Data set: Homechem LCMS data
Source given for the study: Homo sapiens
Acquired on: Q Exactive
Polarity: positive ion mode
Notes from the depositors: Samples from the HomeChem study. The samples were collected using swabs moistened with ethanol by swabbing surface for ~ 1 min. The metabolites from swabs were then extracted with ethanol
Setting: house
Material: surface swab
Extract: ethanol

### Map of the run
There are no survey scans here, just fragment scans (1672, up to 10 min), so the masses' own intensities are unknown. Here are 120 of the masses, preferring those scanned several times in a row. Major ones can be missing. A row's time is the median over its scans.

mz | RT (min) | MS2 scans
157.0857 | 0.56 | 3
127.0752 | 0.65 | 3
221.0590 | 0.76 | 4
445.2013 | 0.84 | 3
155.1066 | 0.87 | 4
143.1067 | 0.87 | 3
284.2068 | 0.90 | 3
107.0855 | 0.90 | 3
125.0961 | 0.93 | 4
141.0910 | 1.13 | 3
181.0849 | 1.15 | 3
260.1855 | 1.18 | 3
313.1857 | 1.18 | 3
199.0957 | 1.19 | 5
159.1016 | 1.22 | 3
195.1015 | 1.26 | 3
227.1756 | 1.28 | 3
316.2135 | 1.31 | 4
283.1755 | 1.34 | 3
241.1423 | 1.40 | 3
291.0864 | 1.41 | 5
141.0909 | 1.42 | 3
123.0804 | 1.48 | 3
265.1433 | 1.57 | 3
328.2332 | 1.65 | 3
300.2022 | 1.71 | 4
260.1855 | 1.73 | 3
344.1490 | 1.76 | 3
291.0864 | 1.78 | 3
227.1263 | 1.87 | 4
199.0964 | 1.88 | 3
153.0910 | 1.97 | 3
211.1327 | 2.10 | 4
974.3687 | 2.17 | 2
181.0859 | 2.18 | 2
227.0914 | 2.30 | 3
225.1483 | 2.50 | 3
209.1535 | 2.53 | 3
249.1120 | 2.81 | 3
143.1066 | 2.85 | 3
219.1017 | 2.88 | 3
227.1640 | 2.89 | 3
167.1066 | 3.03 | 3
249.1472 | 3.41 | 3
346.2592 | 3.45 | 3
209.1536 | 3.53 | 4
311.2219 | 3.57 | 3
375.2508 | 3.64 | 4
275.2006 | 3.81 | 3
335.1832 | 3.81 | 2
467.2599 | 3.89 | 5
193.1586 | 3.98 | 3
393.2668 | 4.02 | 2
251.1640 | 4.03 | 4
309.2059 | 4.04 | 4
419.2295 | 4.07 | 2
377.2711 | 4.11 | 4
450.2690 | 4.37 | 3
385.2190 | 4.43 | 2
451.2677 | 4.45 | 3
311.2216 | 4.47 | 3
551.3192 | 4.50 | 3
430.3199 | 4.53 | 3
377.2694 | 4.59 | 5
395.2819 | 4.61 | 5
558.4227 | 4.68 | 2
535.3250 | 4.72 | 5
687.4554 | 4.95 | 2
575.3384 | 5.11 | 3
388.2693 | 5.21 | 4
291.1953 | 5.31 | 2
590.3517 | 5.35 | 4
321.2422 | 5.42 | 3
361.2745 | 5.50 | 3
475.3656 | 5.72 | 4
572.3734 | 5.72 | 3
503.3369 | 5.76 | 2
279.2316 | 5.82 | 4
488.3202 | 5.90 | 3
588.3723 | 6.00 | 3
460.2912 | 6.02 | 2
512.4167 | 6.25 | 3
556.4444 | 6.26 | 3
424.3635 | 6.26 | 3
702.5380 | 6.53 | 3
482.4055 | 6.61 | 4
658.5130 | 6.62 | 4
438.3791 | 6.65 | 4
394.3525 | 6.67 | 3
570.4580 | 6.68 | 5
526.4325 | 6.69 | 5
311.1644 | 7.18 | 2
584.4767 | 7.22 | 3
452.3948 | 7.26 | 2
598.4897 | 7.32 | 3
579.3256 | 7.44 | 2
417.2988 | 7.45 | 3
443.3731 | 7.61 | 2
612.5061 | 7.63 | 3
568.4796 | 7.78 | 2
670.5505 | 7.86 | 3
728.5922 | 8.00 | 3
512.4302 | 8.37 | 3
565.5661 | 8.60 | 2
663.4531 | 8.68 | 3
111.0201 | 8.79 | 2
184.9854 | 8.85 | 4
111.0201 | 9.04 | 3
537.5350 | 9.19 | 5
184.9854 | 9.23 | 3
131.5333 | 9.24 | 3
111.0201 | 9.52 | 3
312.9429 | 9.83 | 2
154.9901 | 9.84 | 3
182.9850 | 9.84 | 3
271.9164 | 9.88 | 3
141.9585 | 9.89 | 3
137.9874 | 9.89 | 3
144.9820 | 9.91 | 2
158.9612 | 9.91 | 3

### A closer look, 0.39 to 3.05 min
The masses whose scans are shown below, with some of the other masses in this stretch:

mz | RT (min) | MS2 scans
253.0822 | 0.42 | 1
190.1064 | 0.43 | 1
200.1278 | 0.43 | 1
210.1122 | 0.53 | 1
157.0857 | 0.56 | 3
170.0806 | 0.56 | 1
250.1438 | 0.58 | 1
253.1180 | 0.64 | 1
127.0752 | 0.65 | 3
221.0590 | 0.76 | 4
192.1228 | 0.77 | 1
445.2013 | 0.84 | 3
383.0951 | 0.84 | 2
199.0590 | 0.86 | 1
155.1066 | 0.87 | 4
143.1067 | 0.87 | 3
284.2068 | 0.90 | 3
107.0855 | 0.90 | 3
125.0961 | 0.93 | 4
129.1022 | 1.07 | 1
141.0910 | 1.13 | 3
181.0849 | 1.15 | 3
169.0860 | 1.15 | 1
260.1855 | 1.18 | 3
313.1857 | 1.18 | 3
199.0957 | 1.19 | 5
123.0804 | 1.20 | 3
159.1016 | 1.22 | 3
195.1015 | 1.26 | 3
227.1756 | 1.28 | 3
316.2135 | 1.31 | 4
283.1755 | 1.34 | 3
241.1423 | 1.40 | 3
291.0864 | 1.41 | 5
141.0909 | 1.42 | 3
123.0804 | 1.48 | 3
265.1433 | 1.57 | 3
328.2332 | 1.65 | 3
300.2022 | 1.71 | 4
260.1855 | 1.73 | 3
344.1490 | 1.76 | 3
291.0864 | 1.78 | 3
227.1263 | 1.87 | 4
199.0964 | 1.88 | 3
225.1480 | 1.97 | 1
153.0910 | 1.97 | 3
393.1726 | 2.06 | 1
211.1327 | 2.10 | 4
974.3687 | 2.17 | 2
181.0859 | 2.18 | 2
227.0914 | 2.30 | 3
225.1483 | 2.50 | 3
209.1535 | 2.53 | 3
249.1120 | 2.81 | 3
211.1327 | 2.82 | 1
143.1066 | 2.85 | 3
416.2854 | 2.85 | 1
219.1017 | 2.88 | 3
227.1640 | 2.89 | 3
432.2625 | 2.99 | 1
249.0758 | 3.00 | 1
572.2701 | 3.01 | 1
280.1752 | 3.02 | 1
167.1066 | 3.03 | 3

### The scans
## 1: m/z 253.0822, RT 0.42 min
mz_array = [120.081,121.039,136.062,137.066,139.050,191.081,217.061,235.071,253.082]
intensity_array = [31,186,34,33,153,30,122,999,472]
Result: Likely formula C11H12N2O5 ([M+H]+, ion C11H13N2O5+). Likely class: Pyridines and derivatives.
Chance of each structure for C11H12N2O5 [M+H]+:
  O=C(O)CCCC(=O)Nc1ncccc1C(=O)O (in silico), p=15%
  none of these, p=85%
Peak formulas, by exact mass:
  121.039 = C6H5N2O+
  139.050 = C6H7N2O2+
  217.061 = C11H9N2O3+ (2 H2O lost)
  235.071 = C11H11N2O4+ (H2O lost)
  253.082 = C11H13N2O5+ precursor

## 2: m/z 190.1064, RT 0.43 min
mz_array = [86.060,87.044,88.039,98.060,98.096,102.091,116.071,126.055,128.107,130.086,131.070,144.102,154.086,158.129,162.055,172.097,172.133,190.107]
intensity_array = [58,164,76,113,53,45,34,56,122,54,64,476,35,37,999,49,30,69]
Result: Composition C8H16NO4+; not identified further.

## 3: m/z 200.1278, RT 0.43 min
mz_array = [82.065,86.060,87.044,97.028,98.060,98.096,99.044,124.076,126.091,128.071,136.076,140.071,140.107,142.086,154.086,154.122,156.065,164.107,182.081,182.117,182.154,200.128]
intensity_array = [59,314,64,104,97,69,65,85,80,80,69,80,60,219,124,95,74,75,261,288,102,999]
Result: Composition C10H18NO3+; not identified further.
Peak formulas, by exact mass:
  82.065 = C5H8N+
  86.060 = C4H8NO+
  87.044 = C4H7O2+
  97.028 = C5H5O2+
  98.060 = C5H8NO+
  98.096 = C6H12N+
  99.044 = C5H7O2+
  124.076 = C7H10NO+ (C3H8O2 lost)
  126.091 = C7H12NO+ (C3H6O2 lost)
  128.071 = C6H10NO2+ (C4H8O lost)
  136.076 = C8H10NO+
  140.071 = C7H10NO2+ (C3H8O lost)
  140.107 = C8H14NO+ (C2H4O2 lost)
  142.086 = C7H12NO2+ (C3H6O lost)
  154.086 = C8H12NO2+ (C2H6O lost)
  154.122 = C9H16NO+ (CH2O2 lost)
  156.065 = C7H10NO3+ (C3H8 lost)
  164.107 = C10H14NO+ (2 H2O lost)
  182.117 = C10H16NO2+ (H2O lost)
  200.128 = C10H18NO3+ precursor

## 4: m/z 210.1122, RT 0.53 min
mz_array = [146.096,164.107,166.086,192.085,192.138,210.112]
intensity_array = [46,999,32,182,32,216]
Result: Composition C11H16NO3+; not identified further. Likely class: Carboxylic acids and derivatives.
Peak formulas, by exact mass:
  146.096 = C10H12N+ (CH2O2 + H2O lost)
  164.107 = C10H14NO+ (CH2O2 lost)
  210.112 = C11H16NO3+ precursor

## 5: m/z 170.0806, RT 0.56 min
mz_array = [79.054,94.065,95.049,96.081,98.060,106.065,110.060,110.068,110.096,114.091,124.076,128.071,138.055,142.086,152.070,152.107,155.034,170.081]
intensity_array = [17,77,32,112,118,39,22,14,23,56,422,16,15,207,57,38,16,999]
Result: Composition C8H12NO3+; not identified further.
Peak formulas, by exact mass:
  94.065 = C6H8N+ (C2H4O3 lost)
  95.049 = C6H7O+ (C2H5NO2 lost)
  96.081 = C6H10N+ (C2H2O3 lost)
  98.060 = C5H8NO+ (C3H4O2 lost)
  106.065 = C7H8N+ (CH2O2 + H2O lost)
  110.060 = C6H8NO+ (C2H4O2 lost)
  114.091 = C6H12NO+ (C2O2 lost)
  124.076 = C7H10NO+ (CH2O2 lost)
  142.086 = C7H12NO2+ (CO lost)
  152.070 = C8H10NO2+ (H2O lost)
  170.081 = C8H12NO3+ precursor

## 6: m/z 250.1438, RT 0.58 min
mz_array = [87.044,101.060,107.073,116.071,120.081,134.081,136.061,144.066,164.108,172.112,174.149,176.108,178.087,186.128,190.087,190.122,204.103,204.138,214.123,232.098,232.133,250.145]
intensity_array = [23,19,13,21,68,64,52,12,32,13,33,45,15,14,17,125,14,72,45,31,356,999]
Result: Composition C14H20NO3+; not identified further.
Peak formulas, by exact mass:
  87.044 = C4H7O2+
  101.060 = C5H9O2+
  116.071 = C5H10NO2+
  120.081 = C8H10N+
  134.081 = C5H12NO3+
  164.108 = C10H14NO+ (C4H6O2 lost)
  176.108 = C11H14NO+ (C3H6O2 lost)
  178.087 = C10H12NO2+ (C4H8O lost)
  190.087 = C11H12NO2+ (C3H8O lost)
  190.122 = C12H16NO+ (C2H4O2 lost)
  204.138 = C13H18NO+ (CH2O2 lost)
  214.123 = C14H16NO+ (2 H2O lost)
  232.133 = C14H18NO2+ (H2O lost)
  250.145 = C14H20NO3+ precursor

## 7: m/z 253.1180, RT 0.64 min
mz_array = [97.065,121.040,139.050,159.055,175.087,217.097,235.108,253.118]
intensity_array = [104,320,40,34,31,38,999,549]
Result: Likely formula C12H16N2O4 ([M+H]+, ion C12H17N2O4+).
Peak formulas, by exact mass:
  97.065 = C6H9O+
  121.040 = C6H5N2O+
  235.108 = C12H15N2O3+ (H2O lost)
  253.118 = C12H17N2O4+ precursor

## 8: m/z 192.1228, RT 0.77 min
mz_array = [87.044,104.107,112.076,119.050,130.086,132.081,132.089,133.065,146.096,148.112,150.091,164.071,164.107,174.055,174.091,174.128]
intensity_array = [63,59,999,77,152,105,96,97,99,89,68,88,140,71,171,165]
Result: Composition C8H18NO4+; not identified further.
Chance of each structure for C8H17NO4 [M+H]+:
  4-[2-(2-hydroxyethoxy)ethylamino]butanoic acid, O=C(O)CCCNCCOCCO, p=16%
  none of these, p=84%
Peak formulas, by exact mass:
  87.044 = C4H7O2+
  104.107 = C5H14NO+ (C3H4O3 lost)
  112.076 = C6H10NO+
  130.086 = C6H12NO2+ (C2H6O2 lost)

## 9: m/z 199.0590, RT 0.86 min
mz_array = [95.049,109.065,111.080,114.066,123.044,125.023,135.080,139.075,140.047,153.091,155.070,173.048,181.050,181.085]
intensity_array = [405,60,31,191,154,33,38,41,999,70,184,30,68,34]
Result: Tentative: Syringic acid (C9H10O5, [M+H]+), COc1cc(C(=O)O)cc(OC)c1O, or a close isomer. Class: Benzenoids > Benzene and substituted derivatives.
Peak formulas, by exact mass:
  95.049 = C6H7O+
  123.044 = C7H7O2+ (C2H4O3 lost)
  125.023 = C6H5O3+ (C3H6O2 lost)
  140.047 = C7H8O3+•
  155.070 = C8H11O3+ (CO2 lost)
  181.050 = C9H9O4+ (H2O lost)

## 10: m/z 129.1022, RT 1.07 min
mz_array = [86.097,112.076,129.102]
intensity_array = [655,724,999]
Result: Composition C6H13N2O+; not identified further.
Peak formulas, by exact mass:
  86.097 = C5H12N+ (HNCO lost)
  112.076 = C6H10NO+ (NH3 lost)
  129.102 = C6H13N2O+ precursor

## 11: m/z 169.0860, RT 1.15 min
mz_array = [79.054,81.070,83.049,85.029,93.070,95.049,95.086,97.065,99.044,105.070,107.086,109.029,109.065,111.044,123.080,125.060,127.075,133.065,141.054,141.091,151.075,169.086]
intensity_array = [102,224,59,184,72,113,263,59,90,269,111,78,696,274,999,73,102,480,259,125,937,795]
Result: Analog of Terrein (CC=CC1=CC(=O)C(O)C1O); mass difference +14.0157, +CH2. Ion C9H13O3+, neutral C9H12O3. Treat the relationship as a lead only.
Peak formulas, by exact mass:
  79.054 = C6H7+ (C3H6O3 lost)
  81.070 = C6H9+ (C3H4O3 lost)
  93.070 = C7H9+ (C2H4O3 lost)
  95.049 = C6H7O+ (C3H6O2 lost)
  95.086 = C7H11+ (C2H2O3 lost)
  105.070 = C8H9+ (CH2O2 + H2O lost)
  107.086 = C8H11+ (CH2O3 lost)
  109.065 = C7H9O+ (C2H4O2 lost)
  111.044 = C6H7O2+ (C3H6O lost)
  123.080 = C8H11O+ (CH2O2 lost)
  125.060 = C7H9O2+ (C2H4O lost)
  127.075 = C7H11O2+ (C2H2O lost)
  133.065 = C9H9O+ (2 H2O lost)
  141.091 = C8H13O2+ (CO lost)
  151.075 = C9H11O2+ (H2O lost)
  169.086 = C9H13O3+ precursor

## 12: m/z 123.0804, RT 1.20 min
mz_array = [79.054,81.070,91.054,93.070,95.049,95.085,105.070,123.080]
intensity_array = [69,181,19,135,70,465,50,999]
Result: Composition C8H11O+; not identified further.
Peak formulas, by exact mass:
  79.054 = C6H7+ (C2H4O lost)
  81.070 = C6H9+ (C2H2O lost)
  93.070 = C7H9+ (CH2O lost)
  95.049 = C6H7O+ (C2H4 lost)
  95.085 = C7H11+ (CO lost)
  105.070 = C8H9+ (H2O lost)
  123.080 = C8H11O+ precursor

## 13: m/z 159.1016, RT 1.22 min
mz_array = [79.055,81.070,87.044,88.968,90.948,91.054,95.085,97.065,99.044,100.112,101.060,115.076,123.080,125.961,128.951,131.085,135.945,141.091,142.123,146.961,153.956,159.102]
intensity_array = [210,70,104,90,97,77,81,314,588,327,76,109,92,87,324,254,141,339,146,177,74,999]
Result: Likely formula C8H14O3 ([M+H]+, ion C8H15O3+).
Peak formulas, by exact mass:
  79.055 = C6H7+
  81.070 = C6H9+ (C2H6O3 lost)
  87.044 = C4H7O2+ (C4H8O lost)
  91.054 = C7H7+
  95.085 = C7H11+ (CH2O2 + H2O lost)
  97.065 = C6H9O+ (C2H6O2 lost)
  99.044 = C5H7O2+ (C3H8O lost)
  101.060 = C5H9O2+ (C3H6O lost)
  115.076 = C6H11O2+ (C2H4O lost)
  123.080 = C8H11O+ (2 H2O lost)
  141.091 = C8H13O2+ (H2O lost)
  159.102 = C8H15O3+ precursor

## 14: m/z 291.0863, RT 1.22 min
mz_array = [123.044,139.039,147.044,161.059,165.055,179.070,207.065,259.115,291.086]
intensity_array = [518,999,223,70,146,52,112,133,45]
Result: Level 2: epicatechin | C15H14O6 | [M+H]+ | Oc1cc(O)c2c(c1)OC(c1ccc(O)c(O)c1)C(O)C2 Ambiguous: 3`,4,4`,5,7-Pentahydroxyflavan (Oc1cc(O)c2c(c1)OC(c1ccc(O)c(O)c1)CC2O) fits too. Belongs to Flavonoids.
Peak formulas, by exact mass:
  123.044 = C7H7O2+
  139.039 = C7H7O3+
  147.044 = C9H7O2+
  161.059 = C10H9O2+
  165.055 = C9H9O3+
  179.070 = C10H11O3+
  207.065 = C11H11O4+ (C4H4O2 lost)
  291.086 = C15H15O6+ precursor

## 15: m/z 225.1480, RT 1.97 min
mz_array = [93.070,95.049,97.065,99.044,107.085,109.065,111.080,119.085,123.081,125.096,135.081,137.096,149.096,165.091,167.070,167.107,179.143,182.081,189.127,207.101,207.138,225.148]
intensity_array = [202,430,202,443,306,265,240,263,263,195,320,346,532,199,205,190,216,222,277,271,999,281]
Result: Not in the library, but it fragments like Dihydroactinidiolide (CC1(C)CCCC2(C)OC(=O)C=C12) offset by +44.0262 = +C2H4O. That gives C13H20O3 ([M+H]+). The link is tentative.
Peak formulas, by exact mass:
  93.070 = C7H9+
  95.049 = C6H7O+
  97.065 = C6H9O+
  99.044 = C5H7O2+
  107.085 = C8H11+
  109.065 = C7H9O+
  111.080 = C7H11O+
  119.085 = C9H11+
  123.081 = C8H11O+
  125.096 = C8H13O+
  135.081 = C9H11O+ (C4H10O2 lost)
  137.096 = C9H13O+ (C4H8O2 lost)
  149.096 = C10H13O+ (C3H8O2 lost)
  165.091 = C10H13O2+ (C3H8O lost)
  167.107 = C10H15O2+ (C3H6O lost)
  179.143 = C12H19O+ (CH2O2 lost)
  189.127 = C13H17O+ (2 H2O lost)
  207.138 = C13H19O2+ (H2O lost)
  225.148 = C13H21O3+ precursor

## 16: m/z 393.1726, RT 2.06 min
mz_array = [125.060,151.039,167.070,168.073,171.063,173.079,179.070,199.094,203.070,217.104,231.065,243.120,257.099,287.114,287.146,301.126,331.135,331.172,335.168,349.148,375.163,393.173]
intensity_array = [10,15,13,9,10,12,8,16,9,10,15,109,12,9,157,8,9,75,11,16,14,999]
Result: Likely formula C15H30O10 ([M+Na]+, ion C15H30NaO10+).
Chance of each structure for C15H30O10 [M+Na]+:
  O=C(O)OCCOCCOCCOCCOCCOCCOCCO, p=11%
  O=C(O)C(O)COCCOCCOCCOCCOCCOCCO (in silico), p=7%
  none of these, p=82%
Peak formulas, by exact mass:
  125.060 = C7H9O2+
  151.039 = C8H7O3+
  167.070 = C9H11O3+
  171.063 = C6H12NaO4+
  173.079 = C6H14NaO4+
  179.070 = C10H11O3+
  199.094 = C8H16NaO4+
  203.070 = C12H11O3+
  217.104 = C8H18NaO5+
  243.120 = C10H20NaO5+
  257.099 = C10H18NaO6+
  287.146 = C12H24NaO6+
  301.126 = C12H22NaO7+ (C3H8O3 lost)
  331.135 = C13H24NaO8+ (C2H6O2 lost)
  331.172 = C14H28NaO7+ (CH2O3 lost)
  335.168 = C13H28NaO8+ (C2H2O2 lost)
  375.163 = C15H28NaO9+ (H2O lost)
  393.173 = C15H30NaO10+ precursor

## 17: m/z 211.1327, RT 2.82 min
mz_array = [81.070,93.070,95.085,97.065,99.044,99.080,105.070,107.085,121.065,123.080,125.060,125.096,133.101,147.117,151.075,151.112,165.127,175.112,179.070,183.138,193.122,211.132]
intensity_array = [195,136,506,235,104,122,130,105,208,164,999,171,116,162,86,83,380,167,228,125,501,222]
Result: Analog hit: 5-(6-Methyl-6-hydroxyheptyl)furan-2(5H)-one | CC(C)(O)CCCCCC1C=CC(=O)O1 | [M+H-H2O]+ | delta +15.9949 | +O. Ion formula C12H19O3+. The link is tentative.
Peak formulas, by exact mass:
  81.070 = C6H9+
  93.070 = C7H9+
  95.085 = C7H11+
  97.065 = C6H9O+
  99.044 = C5H7O2+
  99.080 = C6H11O+
  105.070 = C8H9+
  107.085 = C8H11+
  121.065 = C8H9O+ (C4H10O2 lost)
  123.080 = C8H11O+ (C4H8O2 lost)
  125.060 = C7H9O2+ (C5H10O lost)
  125.096 = C8H13O+ (C4H6O2 lost)
  133.101 = C10H13+ (C2H6O3 lost)
  147.117 = C11H15+ (CH2O2 + H2O lost)
  151.075 = C9H11O2+ (C3H8O lost)
  151.112 = C10H15O+ (C2H4O2 lost)
  165.127 = C11H17O+ (CH2O2 lost)
  175.112 = C12H15O+ (2 H2O lost)
  193.122 = C12H17O2+ (H2O lost)
  211.132 = C12H19O3+ precursor

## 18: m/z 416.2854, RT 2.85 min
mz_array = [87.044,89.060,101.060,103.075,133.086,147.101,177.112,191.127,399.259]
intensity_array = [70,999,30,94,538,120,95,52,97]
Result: Likely formula C18H38O9 ([M+NH4]+, ion C18H42NO9+). Likely class: Organooxygen compounds.
Chance of each structure for C18H38O9 [M+NH4]+:
  CC(O)COC(C)COCCOCCOCCOCCOCCOCCO (in silico), p=13%
  COCCOCCOCCOCCOCCOCCOCCOCCCO, p=5%
  COCCOCCOCCOCCOCCOCCOCCOCCOC, p=5%
  CC(CO)OCC(C)OCCOCCOCCOCCOCCOCCO (in silico), p=3%
  none of these, p=74%
Peak formulas, by exact mass:
  87.044 = C4H7O2+
  89.060 = C4H9O2+
  103.075 = C5H11O2+
  133.086 = C6H13O3+
  147.101 = C7H15O3+
  177.112 = C8H17O4+
  191.127 = C9H19O4+
  399.259 = C18H39O9+ (NH3 lost)

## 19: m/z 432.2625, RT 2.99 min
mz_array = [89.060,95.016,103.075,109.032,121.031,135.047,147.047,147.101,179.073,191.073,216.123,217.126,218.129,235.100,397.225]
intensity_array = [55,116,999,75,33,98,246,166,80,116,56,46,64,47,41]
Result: Small ions: 147.101 C7H15O3+, 103.075 C5H11O2+, 89.060 C4H9O2+. No confident formula. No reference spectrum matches.

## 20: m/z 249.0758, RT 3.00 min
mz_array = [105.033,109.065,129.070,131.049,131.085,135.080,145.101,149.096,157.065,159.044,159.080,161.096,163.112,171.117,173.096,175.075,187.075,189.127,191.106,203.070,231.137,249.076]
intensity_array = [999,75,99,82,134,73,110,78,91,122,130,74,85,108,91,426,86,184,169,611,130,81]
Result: Composition C13H13O5+; not identified further.
Peak formulas, by exact mass:
  105.033 = C7H5O+
  109.065 = C7H9O+
  129.070 = C10H9+
  131.049 = C9H7O+
  131.085 = C10H11+
  135.080 = C9H11O+
  149.096 = C10H13O+ (C3O4 lost)
  157.065 = C11H9O+ (C2H4O4 lost)
  159.044 = C10H7O2+ (C3H6O3 lost)
  159.080 = C11H11O+ (C2H2O4 lost)
  161.096 = C11H13O+ (C2O4 lost)
  175.075 = C11H11O2+ (C2H2O3 lost)
  187.075 = C12H11O2+ (CH2O3 lost)
  203.070 = C12H11O3+ (CH2O2 lost)
  249.076 = C13H13O5+ precursor

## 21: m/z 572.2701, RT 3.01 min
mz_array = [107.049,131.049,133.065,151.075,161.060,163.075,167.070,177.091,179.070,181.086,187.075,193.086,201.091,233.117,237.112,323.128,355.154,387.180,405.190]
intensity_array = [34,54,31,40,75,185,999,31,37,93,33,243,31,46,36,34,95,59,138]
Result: Tentatively Ssioriside, COc1cc(CC(CO)C(COC2OCC(O)C(O)C2O)Cc2cc(OC)c(O)c(OC)c2)cc(OC)c1O or a related isomer (C27H38O12, [M+NH4]+). Likely class: Lignan glycosides.
Peak formulas, by exact mass:
  131.049 = C9H7O+
  161.060 = C10H9O2+
  163.075 = C10H11O2+
  167.070 = C9H11O3+
  181.086 = C10H13O3+
  193.086 = C11H13O3+
  233.117 = C14H17O3+
  405.190 = C22H29O7+

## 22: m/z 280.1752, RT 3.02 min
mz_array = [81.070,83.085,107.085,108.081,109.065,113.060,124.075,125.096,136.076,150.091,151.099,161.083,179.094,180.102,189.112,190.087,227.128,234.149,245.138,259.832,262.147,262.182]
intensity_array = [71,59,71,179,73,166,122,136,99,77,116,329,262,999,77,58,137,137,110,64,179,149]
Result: Ion formula probably C12H26NO6+.
Peak formulas, by exact mass:
  81.070 = C6H9+
  83.085 = C6H11+
  107.085 = C8H11+
  109.065 = C7H9O+
  113.060 = C6H9O2+
  125.096 = C8H13O+
  150.091 = C9H12NO+
  151.099 = C9H13NO+•
  161.083 = C10H11NO+•
  179.094 = C10H13NO2+•
  180.102 = C10H14NO2+
  189.112 = C9H17O4+ (C3H9NO2 lost)
  227.128 = C12H19O4+ (2 H2O + NH3 lost)
  245.138 = C12H21O5+ (H2O + NH3 lost)

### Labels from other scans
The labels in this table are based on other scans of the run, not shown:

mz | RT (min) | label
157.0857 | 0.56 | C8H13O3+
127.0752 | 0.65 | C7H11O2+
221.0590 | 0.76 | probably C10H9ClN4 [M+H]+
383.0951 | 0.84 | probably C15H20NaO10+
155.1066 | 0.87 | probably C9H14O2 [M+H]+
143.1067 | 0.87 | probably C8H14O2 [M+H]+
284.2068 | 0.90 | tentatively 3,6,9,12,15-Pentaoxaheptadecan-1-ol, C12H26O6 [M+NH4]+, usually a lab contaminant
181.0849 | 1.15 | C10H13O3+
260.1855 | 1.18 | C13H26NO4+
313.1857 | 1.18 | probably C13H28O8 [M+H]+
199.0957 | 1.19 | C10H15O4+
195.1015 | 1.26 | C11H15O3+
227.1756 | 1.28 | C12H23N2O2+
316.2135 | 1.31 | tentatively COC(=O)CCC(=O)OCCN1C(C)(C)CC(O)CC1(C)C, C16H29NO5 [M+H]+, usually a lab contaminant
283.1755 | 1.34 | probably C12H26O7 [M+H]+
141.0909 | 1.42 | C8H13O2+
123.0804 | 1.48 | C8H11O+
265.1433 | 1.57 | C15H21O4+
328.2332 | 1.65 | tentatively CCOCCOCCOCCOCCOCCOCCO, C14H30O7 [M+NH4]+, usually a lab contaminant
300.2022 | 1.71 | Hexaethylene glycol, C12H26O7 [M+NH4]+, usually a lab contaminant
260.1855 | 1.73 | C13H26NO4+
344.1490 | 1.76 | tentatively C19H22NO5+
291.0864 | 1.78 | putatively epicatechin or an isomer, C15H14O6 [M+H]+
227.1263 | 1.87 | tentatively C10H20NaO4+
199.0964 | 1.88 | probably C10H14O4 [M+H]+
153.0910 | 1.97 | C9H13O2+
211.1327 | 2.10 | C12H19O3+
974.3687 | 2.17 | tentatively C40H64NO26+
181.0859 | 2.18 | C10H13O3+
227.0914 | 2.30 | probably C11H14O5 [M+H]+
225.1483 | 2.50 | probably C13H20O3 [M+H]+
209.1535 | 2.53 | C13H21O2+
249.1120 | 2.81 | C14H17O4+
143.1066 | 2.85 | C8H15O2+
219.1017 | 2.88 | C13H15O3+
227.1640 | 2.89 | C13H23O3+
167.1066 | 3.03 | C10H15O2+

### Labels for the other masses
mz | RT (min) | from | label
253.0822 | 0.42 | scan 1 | probably C11H12N2O5 [M+H]+
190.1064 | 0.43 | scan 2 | probably C8H16NO4+
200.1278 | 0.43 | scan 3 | C10H18NO3+
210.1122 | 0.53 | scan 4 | C11H16NO3+
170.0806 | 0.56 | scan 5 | C8H12NO3+
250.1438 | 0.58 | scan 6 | C14H20NO3+
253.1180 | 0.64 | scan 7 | probably C12H16N2O4 [M+H]+
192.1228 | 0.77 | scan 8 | C8H18NO4+
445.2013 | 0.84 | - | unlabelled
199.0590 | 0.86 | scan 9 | tentatively Syringic acid or an isomer, C9H10O5 [M+H]+
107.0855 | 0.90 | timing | probably [M+H-2H2O]+ of the molecule that gives 143.1067 (C8H14O2)
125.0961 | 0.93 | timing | probably [M+H-H2O]+ of the molecule that gives 143.1067 (C8H14O2)
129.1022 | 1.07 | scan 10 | C6H13N2O+
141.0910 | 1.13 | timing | probably [M+H-H2O]+ of the molecule that gives 159.1016 (C8H14O3)
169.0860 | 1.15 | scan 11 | C9H13O3+
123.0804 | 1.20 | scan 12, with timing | probably [M+H-2H2O]+ of the molecule that gives 159.1016 (C8H14O3)
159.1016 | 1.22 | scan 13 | probably C8H14O3 [M+H]+
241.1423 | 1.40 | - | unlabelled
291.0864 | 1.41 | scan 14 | putatively epicatechin or an isomer, C15H14O6 [M+H]+
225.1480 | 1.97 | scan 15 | probably C13H20O3 [M+H]+
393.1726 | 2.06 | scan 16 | probably C15H30O10 [M+Na]+
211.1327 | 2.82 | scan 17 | C12H19O3+
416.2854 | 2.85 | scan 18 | probably C18H38O9 [M+NH4]+
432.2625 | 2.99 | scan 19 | unlabelled
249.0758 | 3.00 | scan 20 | C13H13O5+
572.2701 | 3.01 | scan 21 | tentatively Ssioriside or an isomer, C27H38O12 [M+NH4]+
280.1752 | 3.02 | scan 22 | tentatively C12H26NO6+

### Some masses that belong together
- At 0.87 min, 3 masses probably come from one molecule, C8H14O2: 143.1067 [M+H]+, 125.0961 [M+H-H2O]+ and 107.0855 [M+H-2H2O]+.
- At 1.22 min, 3 masses probably come from one molecule, C8H14O3: 159.1016 [M+H]+, 141.0910 [M+H-H2O]+ and 123.0804 [M+H-2H2O]+.